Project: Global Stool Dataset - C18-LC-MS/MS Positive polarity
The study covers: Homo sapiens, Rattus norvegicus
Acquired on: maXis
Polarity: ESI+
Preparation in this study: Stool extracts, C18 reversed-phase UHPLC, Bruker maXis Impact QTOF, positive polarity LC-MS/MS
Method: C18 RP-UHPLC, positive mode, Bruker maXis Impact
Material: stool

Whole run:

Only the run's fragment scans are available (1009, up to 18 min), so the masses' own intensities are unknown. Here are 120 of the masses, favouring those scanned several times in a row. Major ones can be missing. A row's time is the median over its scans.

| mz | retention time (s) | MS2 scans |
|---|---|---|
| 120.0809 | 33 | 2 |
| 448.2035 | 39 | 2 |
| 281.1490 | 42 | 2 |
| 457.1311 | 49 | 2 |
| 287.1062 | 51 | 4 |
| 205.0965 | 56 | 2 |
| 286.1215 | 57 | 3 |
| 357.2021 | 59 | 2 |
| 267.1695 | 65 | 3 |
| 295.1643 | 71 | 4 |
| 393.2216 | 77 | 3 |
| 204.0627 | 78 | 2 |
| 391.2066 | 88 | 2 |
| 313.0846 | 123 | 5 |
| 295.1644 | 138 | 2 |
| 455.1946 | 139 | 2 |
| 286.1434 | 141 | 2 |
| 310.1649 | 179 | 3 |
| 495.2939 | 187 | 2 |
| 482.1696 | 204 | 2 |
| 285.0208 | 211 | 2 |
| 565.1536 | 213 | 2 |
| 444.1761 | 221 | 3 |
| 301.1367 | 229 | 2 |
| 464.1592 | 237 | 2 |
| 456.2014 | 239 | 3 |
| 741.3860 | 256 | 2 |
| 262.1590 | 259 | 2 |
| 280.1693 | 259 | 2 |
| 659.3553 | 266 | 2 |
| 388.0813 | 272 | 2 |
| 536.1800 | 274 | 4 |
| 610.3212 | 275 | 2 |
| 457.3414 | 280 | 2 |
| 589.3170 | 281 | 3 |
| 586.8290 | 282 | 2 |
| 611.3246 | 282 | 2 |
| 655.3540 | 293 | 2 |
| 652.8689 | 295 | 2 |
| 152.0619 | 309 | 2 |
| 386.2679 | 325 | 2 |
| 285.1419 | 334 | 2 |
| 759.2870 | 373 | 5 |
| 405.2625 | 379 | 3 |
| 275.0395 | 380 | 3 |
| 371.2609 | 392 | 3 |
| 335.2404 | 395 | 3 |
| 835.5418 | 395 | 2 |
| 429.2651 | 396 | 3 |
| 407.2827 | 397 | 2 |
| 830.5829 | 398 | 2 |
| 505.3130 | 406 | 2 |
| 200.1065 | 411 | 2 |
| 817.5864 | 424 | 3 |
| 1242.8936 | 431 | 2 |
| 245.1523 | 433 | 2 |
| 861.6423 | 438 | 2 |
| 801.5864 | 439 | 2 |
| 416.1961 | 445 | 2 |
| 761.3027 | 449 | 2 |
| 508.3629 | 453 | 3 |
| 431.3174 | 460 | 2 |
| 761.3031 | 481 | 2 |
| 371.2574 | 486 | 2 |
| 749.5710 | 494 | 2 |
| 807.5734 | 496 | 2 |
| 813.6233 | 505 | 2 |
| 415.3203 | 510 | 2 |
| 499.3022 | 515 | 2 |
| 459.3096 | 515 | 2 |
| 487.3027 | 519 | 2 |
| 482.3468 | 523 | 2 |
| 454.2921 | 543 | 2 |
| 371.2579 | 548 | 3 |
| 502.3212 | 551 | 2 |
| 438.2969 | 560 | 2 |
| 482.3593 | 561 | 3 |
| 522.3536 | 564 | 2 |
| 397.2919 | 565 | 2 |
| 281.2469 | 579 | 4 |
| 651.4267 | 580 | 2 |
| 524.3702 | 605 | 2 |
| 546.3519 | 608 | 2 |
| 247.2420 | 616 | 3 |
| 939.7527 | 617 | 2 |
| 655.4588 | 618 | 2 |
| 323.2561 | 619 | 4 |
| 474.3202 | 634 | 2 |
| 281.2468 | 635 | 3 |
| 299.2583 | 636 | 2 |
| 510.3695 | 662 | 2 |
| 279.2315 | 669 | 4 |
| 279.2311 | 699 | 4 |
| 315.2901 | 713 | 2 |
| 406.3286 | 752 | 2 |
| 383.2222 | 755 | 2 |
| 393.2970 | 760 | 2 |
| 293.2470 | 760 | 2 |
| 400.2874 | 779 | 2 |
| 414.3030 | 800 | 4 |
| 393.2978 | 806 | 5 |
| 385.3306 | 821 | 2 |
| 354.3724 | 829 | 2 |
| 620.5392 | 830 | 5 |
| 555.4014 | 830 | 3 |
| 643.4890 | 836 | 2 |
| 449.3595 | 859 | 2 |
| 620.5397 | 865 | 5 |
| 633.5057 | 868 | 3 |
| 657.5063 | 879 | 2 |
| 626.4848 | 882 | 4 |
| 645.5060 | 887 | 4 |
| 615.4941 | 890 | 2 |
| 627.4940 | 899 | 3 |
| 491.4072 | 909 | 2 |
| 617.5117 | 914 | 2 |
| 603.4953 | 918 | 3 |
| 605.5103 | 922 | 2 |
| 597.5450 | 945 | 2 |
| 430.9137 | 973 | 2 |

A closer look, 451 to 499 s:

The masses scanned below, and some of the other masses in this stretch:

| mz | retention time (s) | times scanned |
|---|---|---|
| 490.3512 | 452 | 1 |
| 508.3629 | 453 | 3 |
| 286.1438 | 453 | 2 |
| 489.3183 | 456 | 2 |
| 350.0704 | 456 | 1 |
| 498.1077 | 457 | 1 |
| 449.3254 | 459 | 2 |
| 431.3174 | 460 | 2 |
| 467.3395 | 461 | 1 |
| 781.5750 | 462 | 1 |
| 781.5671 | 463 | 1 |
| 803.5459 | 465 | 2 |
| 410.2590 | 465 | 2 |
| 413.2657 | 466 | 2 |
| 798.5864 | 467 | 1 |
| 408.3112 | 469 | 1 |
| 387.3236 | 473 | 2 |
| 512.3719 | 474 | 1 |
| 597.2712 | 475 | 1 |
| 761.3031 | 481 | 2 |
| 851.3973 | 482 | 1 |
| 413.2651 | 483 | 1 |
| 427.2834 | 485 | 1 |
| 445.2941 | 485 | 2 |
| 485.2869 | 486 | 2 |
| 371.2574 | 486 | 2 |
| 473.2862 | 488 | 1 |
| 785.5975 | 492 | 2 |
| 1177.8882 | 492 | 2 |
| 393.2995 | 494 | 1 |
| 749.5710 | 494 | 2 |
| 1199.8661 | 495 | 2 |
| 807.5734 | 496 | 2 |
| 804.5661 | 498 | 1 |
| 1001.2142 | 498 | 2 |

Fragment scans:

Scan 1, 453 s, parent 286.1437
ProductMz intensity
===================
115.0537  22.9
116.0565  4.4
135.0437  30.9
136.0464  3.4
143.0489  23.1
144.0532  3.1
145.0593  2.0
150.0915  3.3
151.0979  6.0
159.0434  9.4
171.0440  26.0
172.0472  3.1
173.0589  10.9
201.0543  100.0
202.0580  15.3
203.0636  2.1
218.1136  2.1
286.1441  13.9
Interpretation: Level 2: Piperine | C17H19NO3 | [M+H]+ | c12ccc(C=CC=CC(=O)N3CCCCC3)cc1OCO2 Stereochemistry is not determined.
Peaks: 286.1441: C17H20NO3+ (precursor); 201.0543: C12H9O3+ (*C(=O)C=CC=Cc1ccc2c(c1)OCO2); 173.0589: C11H9O2+ (*C=CC=Cc1ccc2c(c1)OCO2); 171.0440: C11H7O2+ (loss of C6H13NO); 159.0434: C10H7O2+ (loss of C7H13NO); 150.0915: C9H12NO+ (loss of C8H8O2); 143.0489: C10H7O+ (loss of C7H13NO2); 135.0437: C8H7O2+ (loss of C9H13NO); 115.0537: C9H7+ (loss of C8H13NO3)

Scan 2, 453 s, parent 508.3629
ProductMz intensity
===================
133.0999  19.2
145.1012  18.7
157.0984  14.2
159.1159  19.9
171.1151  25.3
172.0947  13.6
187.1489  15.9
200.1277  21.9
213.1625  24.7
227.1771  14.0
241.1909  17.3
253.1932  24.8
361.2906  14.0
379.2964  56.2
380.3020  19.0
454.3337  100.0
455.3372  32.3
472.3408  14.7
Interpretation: C29H50NO6+; most likely C29H49NO6 as [M+H]+. No structure assigned.

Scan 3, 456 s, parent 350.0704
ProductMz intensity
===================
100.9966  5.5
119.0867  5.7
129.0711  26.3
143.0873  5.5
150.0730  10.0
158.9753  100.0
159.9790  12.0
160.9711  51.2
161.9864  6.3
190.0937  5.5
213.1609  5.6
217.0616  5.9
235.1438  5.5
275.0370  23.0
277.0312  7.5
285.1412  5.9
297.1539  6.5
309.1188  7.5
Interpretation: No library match. No confident formula. Mass differences fit C2H5NO2 to 275.0370.

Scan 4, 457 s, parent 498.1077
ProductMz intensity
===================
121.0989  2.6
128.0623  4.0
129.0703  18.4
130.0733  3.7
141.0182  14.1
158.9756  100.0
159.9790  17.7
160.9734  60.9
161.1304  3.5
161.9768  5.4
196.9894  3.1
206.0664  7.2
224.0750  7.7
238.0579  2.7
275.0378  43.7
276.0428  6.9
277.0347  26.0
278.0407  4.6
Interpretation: Tentative composition C23H26Cl2NO7+. Estimated probability 0.59.
Peaks: 277.0347: C13H9O7+; 275.0378: C16H13Cl2+; 224.0750: C7H14NO7+; 206.0664: C7H12NO6+; 158.9756: C7H5Cl2+; 141.0182: C6H5O4+; 129.0703: C10H9+

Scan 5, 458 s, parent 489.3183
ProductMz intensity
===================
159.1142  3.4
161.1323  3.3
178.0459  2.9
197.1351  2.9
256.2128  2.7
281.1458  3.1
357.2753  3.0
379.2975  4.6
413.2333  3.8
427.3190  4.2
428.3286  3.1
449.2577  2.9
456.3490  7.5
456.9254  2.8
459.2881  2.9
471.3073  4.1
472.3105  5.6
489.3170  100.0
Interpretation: Tentative composition C27H46NaO6+. A better scan would help confirm this.

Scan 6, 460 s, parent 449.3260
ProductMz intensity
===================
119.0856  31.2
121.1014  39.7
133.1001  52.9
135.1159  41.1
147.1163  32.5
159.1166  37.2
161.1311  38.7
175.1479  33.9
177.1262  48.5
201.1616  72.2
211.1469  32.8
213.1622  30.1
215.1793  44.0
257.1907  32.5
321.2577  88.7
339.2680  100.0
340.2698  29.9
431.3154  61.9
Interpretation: Ion formula C27H45O5+; adduct and structure open. Estimated probability 0.99. Class: Steroids and steroid derivatives.
Peaks: 431.3154: C27H43O4+ (loss of H2O); 339.2680: C24H35O+; 321.2577: C24H33+; 257.1907: C18H25O+ (loss of C9H20O4); 215.1793: C16H23+; 213.1622: C16H21+; 211.1469: C16H19+; 177.1262: C12H17O+; 175.1479: C13H19+; 161.1311: C12H17+; 159.1166: C12H15+; 147.1163: C11H15+; 135.1159: C10H15+; 133.1001: C10H13+; 121.1014: C9H13+; 119.0856: C9H11+

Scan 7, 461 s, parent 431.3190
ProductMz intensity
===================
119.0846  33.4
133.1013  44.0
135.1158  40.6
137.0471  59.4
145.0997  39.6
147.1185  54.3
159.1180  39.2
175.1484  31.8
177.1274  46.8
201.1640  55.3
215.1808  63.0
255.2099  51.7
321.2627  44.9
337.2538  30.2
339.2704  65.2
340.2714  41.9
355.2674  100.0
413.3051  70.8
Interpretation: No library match. No confident formula. Fragments with one fitting formula: 135.1158 C10H15+, 133.1013 C10H13+, 119.0846 C9H11+.

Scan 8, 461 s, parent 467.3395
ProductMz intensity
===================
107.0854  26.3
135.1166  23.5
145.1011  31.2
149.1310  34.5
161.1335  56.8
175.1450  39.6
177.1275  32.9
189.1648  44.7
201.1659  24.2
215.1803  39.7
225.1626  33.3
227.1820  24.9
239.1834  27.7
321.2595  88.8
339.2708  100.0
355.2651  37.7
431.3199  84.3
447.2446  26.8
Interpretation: Tentative composition C27H47O6+. Another ion of the same compound would help confirm this.

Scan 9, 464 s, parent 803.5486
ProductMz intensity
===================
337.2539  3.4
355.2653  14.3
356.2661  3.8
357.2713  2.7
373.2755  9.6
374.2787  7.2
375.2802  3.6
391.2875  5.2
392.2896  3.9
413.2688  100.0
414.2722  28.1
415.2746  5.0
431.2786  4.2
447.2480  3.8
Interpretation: Ion formula C48H76NaO8+; adduct and structure open. Estimated probability 1.00. Class: Steroids and steroid derivatives.
Peaks: 431.2786: C26H39O5+; 413.2688: C26H37O4+

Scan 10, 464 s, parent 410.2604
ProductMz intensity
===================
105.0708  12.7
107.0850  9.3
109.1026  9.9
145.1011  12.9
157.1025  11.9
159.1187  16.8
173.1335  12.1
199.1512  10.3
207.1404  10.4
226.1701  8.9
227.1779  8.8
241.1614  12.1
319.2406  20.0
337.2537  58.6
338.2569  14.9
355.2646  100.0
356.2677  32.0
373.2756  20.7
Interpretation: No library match. No confident formula. Fragments with one fitting formula: 145.1011 C11H13+, 107.0850 C8H11+.

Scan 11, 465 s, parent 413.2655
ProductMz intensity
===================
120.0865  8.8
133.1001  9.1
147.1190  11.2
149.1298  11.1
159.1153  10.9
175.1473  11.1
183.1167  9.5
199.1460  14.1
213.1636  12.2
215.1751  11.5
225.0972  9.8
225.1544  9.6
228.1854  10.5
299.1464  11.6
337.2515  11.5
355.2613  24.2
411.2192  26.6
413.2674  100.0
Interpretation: C24H38NaO4+; most likely C24H38O4 as [M+Na]+. No structure assigned.

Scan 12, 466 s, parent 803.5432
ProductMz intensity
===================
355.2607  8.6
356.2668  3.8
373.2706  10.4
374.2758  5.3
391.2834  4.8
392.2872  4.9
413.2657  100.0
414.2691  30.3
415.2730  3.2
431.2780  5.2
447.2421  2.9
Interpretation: Appears at about the same time as scan 11, and the two masses fit one molecule, C24H38O4, as [M+Na]+ there and [2M+Na]+ here. That would make the ion C48H76NaO8+.
Peaks: 391.2834: C24H39O4+

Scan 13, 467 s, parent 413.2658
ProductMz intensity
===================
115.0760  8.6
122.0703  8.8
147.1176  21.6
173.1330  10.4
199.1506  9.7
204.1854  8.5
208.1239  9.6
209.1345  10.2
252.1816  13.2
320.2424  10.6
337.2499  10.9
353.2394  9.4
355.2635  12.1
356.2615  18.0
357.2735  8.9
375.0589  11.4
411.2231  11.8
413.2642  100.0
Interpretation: C24H38NaO4+; most likely C24H38O4 as [M+Na]+. No structure assigned.

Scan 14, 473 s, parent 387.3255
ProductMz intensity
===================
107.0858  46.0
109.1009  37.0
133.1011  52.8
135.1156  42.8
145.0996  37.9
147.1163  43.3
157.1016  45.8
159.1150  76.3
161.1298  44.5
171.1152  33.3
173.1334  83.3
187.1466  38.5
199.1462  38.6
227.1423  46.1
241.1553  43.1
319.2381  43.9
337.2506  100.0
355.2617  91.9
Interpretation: Ion formula C26H43O2+; adduct and structure open. A better scan would help confirm this.

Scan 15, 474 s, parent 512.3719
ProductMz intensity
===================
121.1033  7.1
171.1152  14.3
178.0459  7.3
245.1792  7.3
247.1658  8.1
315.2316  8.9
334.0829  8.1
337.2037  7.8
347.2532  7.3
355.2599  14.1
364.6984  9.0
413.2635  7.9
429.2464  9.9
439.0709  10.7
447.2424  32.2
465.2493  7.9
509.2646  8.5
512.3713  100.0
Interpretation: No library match. No confident formula.

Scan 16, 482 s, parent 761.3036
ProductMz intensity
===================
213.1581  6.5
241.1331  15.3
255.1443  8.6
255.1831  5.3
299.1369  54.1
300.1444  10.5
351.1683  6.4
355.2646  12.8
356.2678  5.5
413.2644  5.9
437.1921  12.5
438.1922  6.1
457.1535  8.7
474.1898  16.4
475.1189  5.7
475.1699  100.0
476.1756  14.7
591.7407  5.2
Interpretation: Tentative composition C39H45N4O12+. Estimated probability 0.66. Class: Tetrapyrroles and derivatives.
Chance of each structure for C39H44N4O12 [M+H]+: 0.15 mono(glucosyluronic acid)bilirubin, C=CC1=C(C)C(=Cc2[nH]c(Cc3[nH]c(C=C4NC(=O)C(C)=C4C=C)c(C)c3CCC(=O)OC3OC(C(=O)O)C(O)C(O)C3O)c(CCC(=O)O)c2C)NC1=O; 0.13 Bilirubin glucuronide, C=CC1=C(C)C(=Cc2[nH]c(Cc3[nH]c(C=C4NC(=O)C(C)=C4C=C)c(C)c3CCC(=O)O)c(CCC(=O)OC3OC(C(=O)O)C(O)C(O)C3O)c2C)NC1=O; 0.07 C=CC1=C(C)C(=CC2=NC(Cc3[nH]c(C=C4NC(=O)C(C)=C4C=C)c(C)c3CCC(=O)OC3OC(C(=O)O)C(O)C(O)C3O)C(CCC(=O)O)=C2C)NC1=O; 0.06 C=CC1=C(C)C(=Cc2[nH]c(Cc3[nH]c(C=C4NC(=O)C(C)=C4C=C)c(C)c3CCC(=O)OC3C(O)C(O)OC(C(=O)O)C3O)c(CCC(=O)O)c2C)NC1=O; 0.05 C=CC1=C(C)C(=Cc2[nH]c(Cc3[nH]c(C=C4NC(=O)C(C)=C4C=C)c(C)c3CCC(=O)O)c(CCC(=O)OC3C(O)OC(C(=O)O)C(O)C3O)c2C)NC1=O; 0.54 none of these
Peaks: 475.1699: C23H27N2O9+; 474.1898: C28H28NO6+; 457.1535: C18H25N4O10+; 351.1683: C21H23N2O3+; 300.1444: C14H22NO6+; 299.1369: C17H19N2O3+; 241.1331: C15H17N2O+; 213.1581: C11H21N2O2+

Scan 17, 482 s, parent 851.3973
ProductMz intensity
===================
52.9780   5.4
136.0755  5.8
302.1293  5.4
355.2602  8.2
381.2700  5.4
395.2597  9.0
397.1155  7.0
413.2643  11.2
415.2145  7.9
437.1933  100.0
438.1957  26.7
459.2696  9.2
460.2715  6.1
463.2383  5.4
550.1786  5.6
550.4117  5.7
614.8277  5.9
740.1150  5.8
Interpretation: [2M+Na]+ of C24H30O6; a weak lead is Dimethyldibenzylidene sorbitol, Cc1ccc(C2OC3COC(c4ccc(C)c(C)c4)OC3C(C(O)CO)O2)cc1C or something close to it. Another ion of the same compound would help confirm this. Estimated probability 0.62.
Peaks: 415.2145: C17H35O11+; 413.2643: C24H38NaO4+

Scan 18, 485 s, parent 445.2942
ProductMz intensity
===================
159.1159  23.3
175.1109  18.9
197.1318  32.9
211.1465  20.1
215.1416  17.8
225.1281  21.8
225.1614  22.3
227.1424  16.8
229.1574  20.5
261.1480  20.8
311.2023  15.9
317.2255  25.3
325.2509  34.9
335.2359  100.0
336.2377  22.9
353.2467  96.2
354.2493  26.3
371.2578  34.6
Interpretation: Tentative composition C27H41O5+. Estimated probability 0.86.
Chance of each structure for C27H40O5 [M+H]+: 0.13 CCC(=O)OC1CCC2(C)C(CC(=O)C3C4CCC(C(C)CCC(=O)O)C4(C)C=CC32)C1 (in silico); 0.06 COC(=O)CCC(C)C1CCC2C3CCC4CC(OC(C)=O)CCC4(C)C3=CC(=O)C12C; 0.81 none of these
Peaks: 371.2578: C24H35O3+ (loss of C3H6O2); 353.2467: C24H33O2+ (loss of C3H8O3); 335.2359: C24H31O+; 325.2509: C23H33O+ (loss of C4H8O4); 317.2255: C24H29+; 261.1480: C16H21O3+ (loss of C11H20O2); 229.1574: C16H21O+; 227.1424: C16H19O+; 225.1281: C16H17O+; 215.1416: C15H19O+; 211.1465: C16H19+; 197.1318: C15H17+; 175.1109: C12H15O+; 159.1159: C12H15+

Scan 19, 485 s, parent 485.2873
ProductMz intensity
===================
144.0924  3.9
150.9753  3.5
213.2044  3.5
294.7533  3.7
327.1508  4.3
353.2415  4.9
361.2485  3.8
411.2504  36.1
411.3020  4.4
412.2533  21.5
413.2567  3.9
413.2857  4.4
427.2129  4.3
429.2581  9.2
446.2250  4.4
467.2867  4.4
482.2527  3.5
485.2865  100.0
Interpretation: Tentative composition C27H42NaO6+.

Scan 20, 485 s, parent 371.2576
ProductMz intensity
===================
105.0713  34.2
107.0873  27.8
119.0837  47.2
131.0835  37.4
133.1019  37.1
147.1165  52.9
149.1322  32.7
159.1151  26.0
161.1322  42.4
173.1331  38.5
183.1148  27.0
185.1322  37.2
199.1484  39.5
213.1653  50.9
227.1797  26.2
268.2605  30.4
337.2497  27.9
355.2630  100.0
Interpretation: Ion formula C24H35O3+; adduct and structure open.

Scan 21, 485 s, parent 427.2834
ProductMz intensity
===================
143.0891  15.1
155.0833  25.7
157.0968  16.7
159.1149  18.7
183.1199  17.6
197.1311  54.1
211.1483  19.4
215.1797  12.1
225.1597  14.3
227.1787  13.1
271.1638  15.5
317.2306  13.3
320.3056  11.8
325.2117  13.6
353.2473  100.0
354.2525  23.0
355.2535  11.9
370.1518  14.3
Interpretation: Tentative composition C27H39O4+.

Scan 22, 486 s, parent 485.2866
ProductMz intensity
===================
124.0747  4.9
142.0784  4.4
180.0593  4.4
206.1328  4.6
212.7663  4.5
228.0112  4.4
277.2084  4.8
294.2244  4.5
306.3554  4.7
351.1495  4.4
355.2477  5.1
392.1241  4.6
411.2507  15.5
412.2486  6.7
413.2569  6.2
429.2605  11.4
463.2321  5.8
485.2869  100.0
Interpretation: Tentative composition C27H42NaO6+. A better scan would help confirm this.

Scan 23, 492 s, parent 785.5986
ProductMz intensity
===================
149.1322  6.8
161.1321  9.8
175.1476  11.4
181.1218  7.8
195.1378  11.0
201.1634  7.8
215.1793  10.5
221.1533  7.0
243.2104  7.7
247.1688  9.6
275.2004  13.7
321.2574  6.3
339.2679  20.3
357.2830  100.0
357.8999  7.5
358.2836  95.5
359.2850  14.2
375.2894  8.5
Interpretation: Ion formula C48H81O8+; adduct and structure open. Estimated probability 1.00.
Peaks: 375.2894: C24H39O3+; 358.2836: C24H38O2+•; 339.2679: C24H35O+; 321.2574: C24H33+; 275.2004: C18H27O2+; 247.1688: C16H23O2+; 243.2104: C18H27+; 221.1533: C14H21O2+; 215.1793: C16H23+; 201.1634: C15H21+; 195.1378: C12H19O2+; 181.1218: C11H17O2+; 175.1476: C13H19+; 161.1321: C12H17+; 149.1322: C11H17+

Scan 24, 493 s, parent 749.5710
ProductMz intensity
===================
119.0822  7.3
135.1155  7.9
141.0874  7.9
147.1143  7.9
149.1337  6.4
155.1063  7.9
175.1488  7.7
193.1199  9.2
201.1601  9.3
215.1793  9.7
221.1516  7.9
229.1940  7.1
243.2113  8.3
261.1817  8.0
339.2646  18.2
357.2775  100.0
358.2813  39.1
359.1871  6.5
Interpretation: Tentative composition C48H77O6+. A better scan would help confirm this. Estimated probability 0.78.
Peaks: 357.2775: C24H37O2+; 243.2113: C18H27+; 229.1940: C17H25+; 221.1516: C14H21O2+; 215.1793: C16H23+; 155.1063: C9H15O2+; 135.1155: C10H15+

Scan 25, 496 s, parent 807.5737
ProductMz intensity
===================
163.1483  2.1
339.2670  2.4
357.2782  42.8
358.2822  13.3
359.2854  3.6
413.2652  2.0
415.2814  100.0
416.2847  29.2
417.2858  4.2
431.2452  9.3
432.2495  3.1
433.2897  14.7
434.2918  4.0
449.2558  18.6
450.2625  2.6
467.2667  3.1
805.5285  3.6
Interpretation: Ion formula C48H80NaO8+; adduct and structure open. Estimated probability 1.00.
Peaks: 357.2782: C24H37O2+

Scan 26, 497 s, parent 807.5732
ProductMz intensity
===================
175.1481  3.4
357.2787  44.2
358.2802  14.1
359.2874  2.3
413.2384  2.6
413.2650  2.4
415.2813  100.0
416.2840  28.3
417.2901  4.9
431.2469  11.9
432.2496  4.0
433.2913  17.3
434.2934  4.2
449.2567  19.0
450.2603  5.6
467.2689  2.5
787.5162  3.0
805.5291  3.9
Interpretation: Ion formula C48H80NaO8+; adduct and structure open. Estimated probability 1.00.
Peaks: 357.2787: C24H37O2+

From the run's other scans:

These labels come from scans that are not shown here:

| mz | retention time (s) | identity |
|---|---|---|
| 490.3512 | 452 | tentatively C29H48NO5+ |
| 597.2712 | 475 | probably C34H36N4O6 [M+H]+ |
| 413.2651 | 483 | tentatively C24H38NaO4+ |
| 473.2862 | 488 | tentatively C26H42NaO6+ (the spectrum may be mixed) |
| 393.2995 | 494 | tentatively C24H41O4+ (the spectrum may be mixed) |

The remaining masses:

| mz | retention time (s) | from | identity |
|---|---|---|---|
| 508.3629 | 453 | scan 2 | probably C29H49NO6 [M+H]+ |
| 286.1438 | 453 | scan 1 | putatively Piperine, C17H19NO3 [M+H]+ |
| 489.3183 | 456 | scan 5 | tentatively C27H46NaO6+ |
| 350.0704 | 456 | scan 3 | unassigned |
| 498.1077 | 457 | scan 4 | tentatively C23H26Cl2NO7+ |
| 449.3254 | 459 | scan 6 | C27H45O5+ |
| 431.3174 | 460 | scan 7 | unassigned |
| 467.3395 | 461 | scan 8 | tentatively C27H47O6+ |
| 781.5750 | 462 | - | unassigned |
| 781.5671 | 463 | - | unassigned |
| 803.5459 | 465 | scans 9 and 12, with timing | probably [2M+Na]+ of the molecule that gives 413.2657 (C24H38O4) |
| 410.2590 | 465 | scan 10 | unassigned |
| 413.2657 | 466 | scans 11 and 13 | probably C24H38O4 [M+Na]+ |
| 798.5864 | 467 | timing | probably [2M+NH4]+ of the molecule that gives 413.2657 (C24H38O4) |
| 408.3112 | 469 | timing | probably [M+NH4]+ of the molecule that gives 413.2657 (C24H38O4) |
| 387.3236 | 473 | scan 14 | probably C26H43O2+ |
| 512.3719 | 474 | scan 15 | unassigned |
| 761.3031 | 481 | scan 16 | tentatively C39H45N4O12+ |
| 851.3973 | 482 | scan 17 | tentatively Dimethyldibenzylidene sorbitol or an isomer, C24H30O6 [2M+Na]+ |
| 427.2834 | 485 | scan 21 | tentatively C27H39O4+ |
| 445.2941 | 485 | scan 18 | tentatively C27H41O5+ |
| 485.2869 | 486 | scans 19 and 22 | tentatively C27H42NaO6+ |
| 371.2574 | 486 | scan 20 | probably C24H35O3+ |
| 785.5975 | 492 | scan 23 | C48H81O8+ |
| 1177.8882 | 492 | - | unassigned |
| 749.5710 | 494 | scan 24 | tentatively C48H77O6+ |
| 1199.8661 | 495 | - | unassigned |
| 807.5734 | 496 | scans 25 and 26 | C48H80NaO8+ |
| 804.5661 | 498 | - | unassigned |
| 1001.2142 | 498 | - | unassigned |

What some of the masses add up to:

- At 466 s, 4 masses probably come from one molecule, C24H38O4: 413.2657 [M+Na]+, 408.3112 [M+NH4]+, 803.5459 [2M+Na]+ and 798.5864 [2M+NH4]+.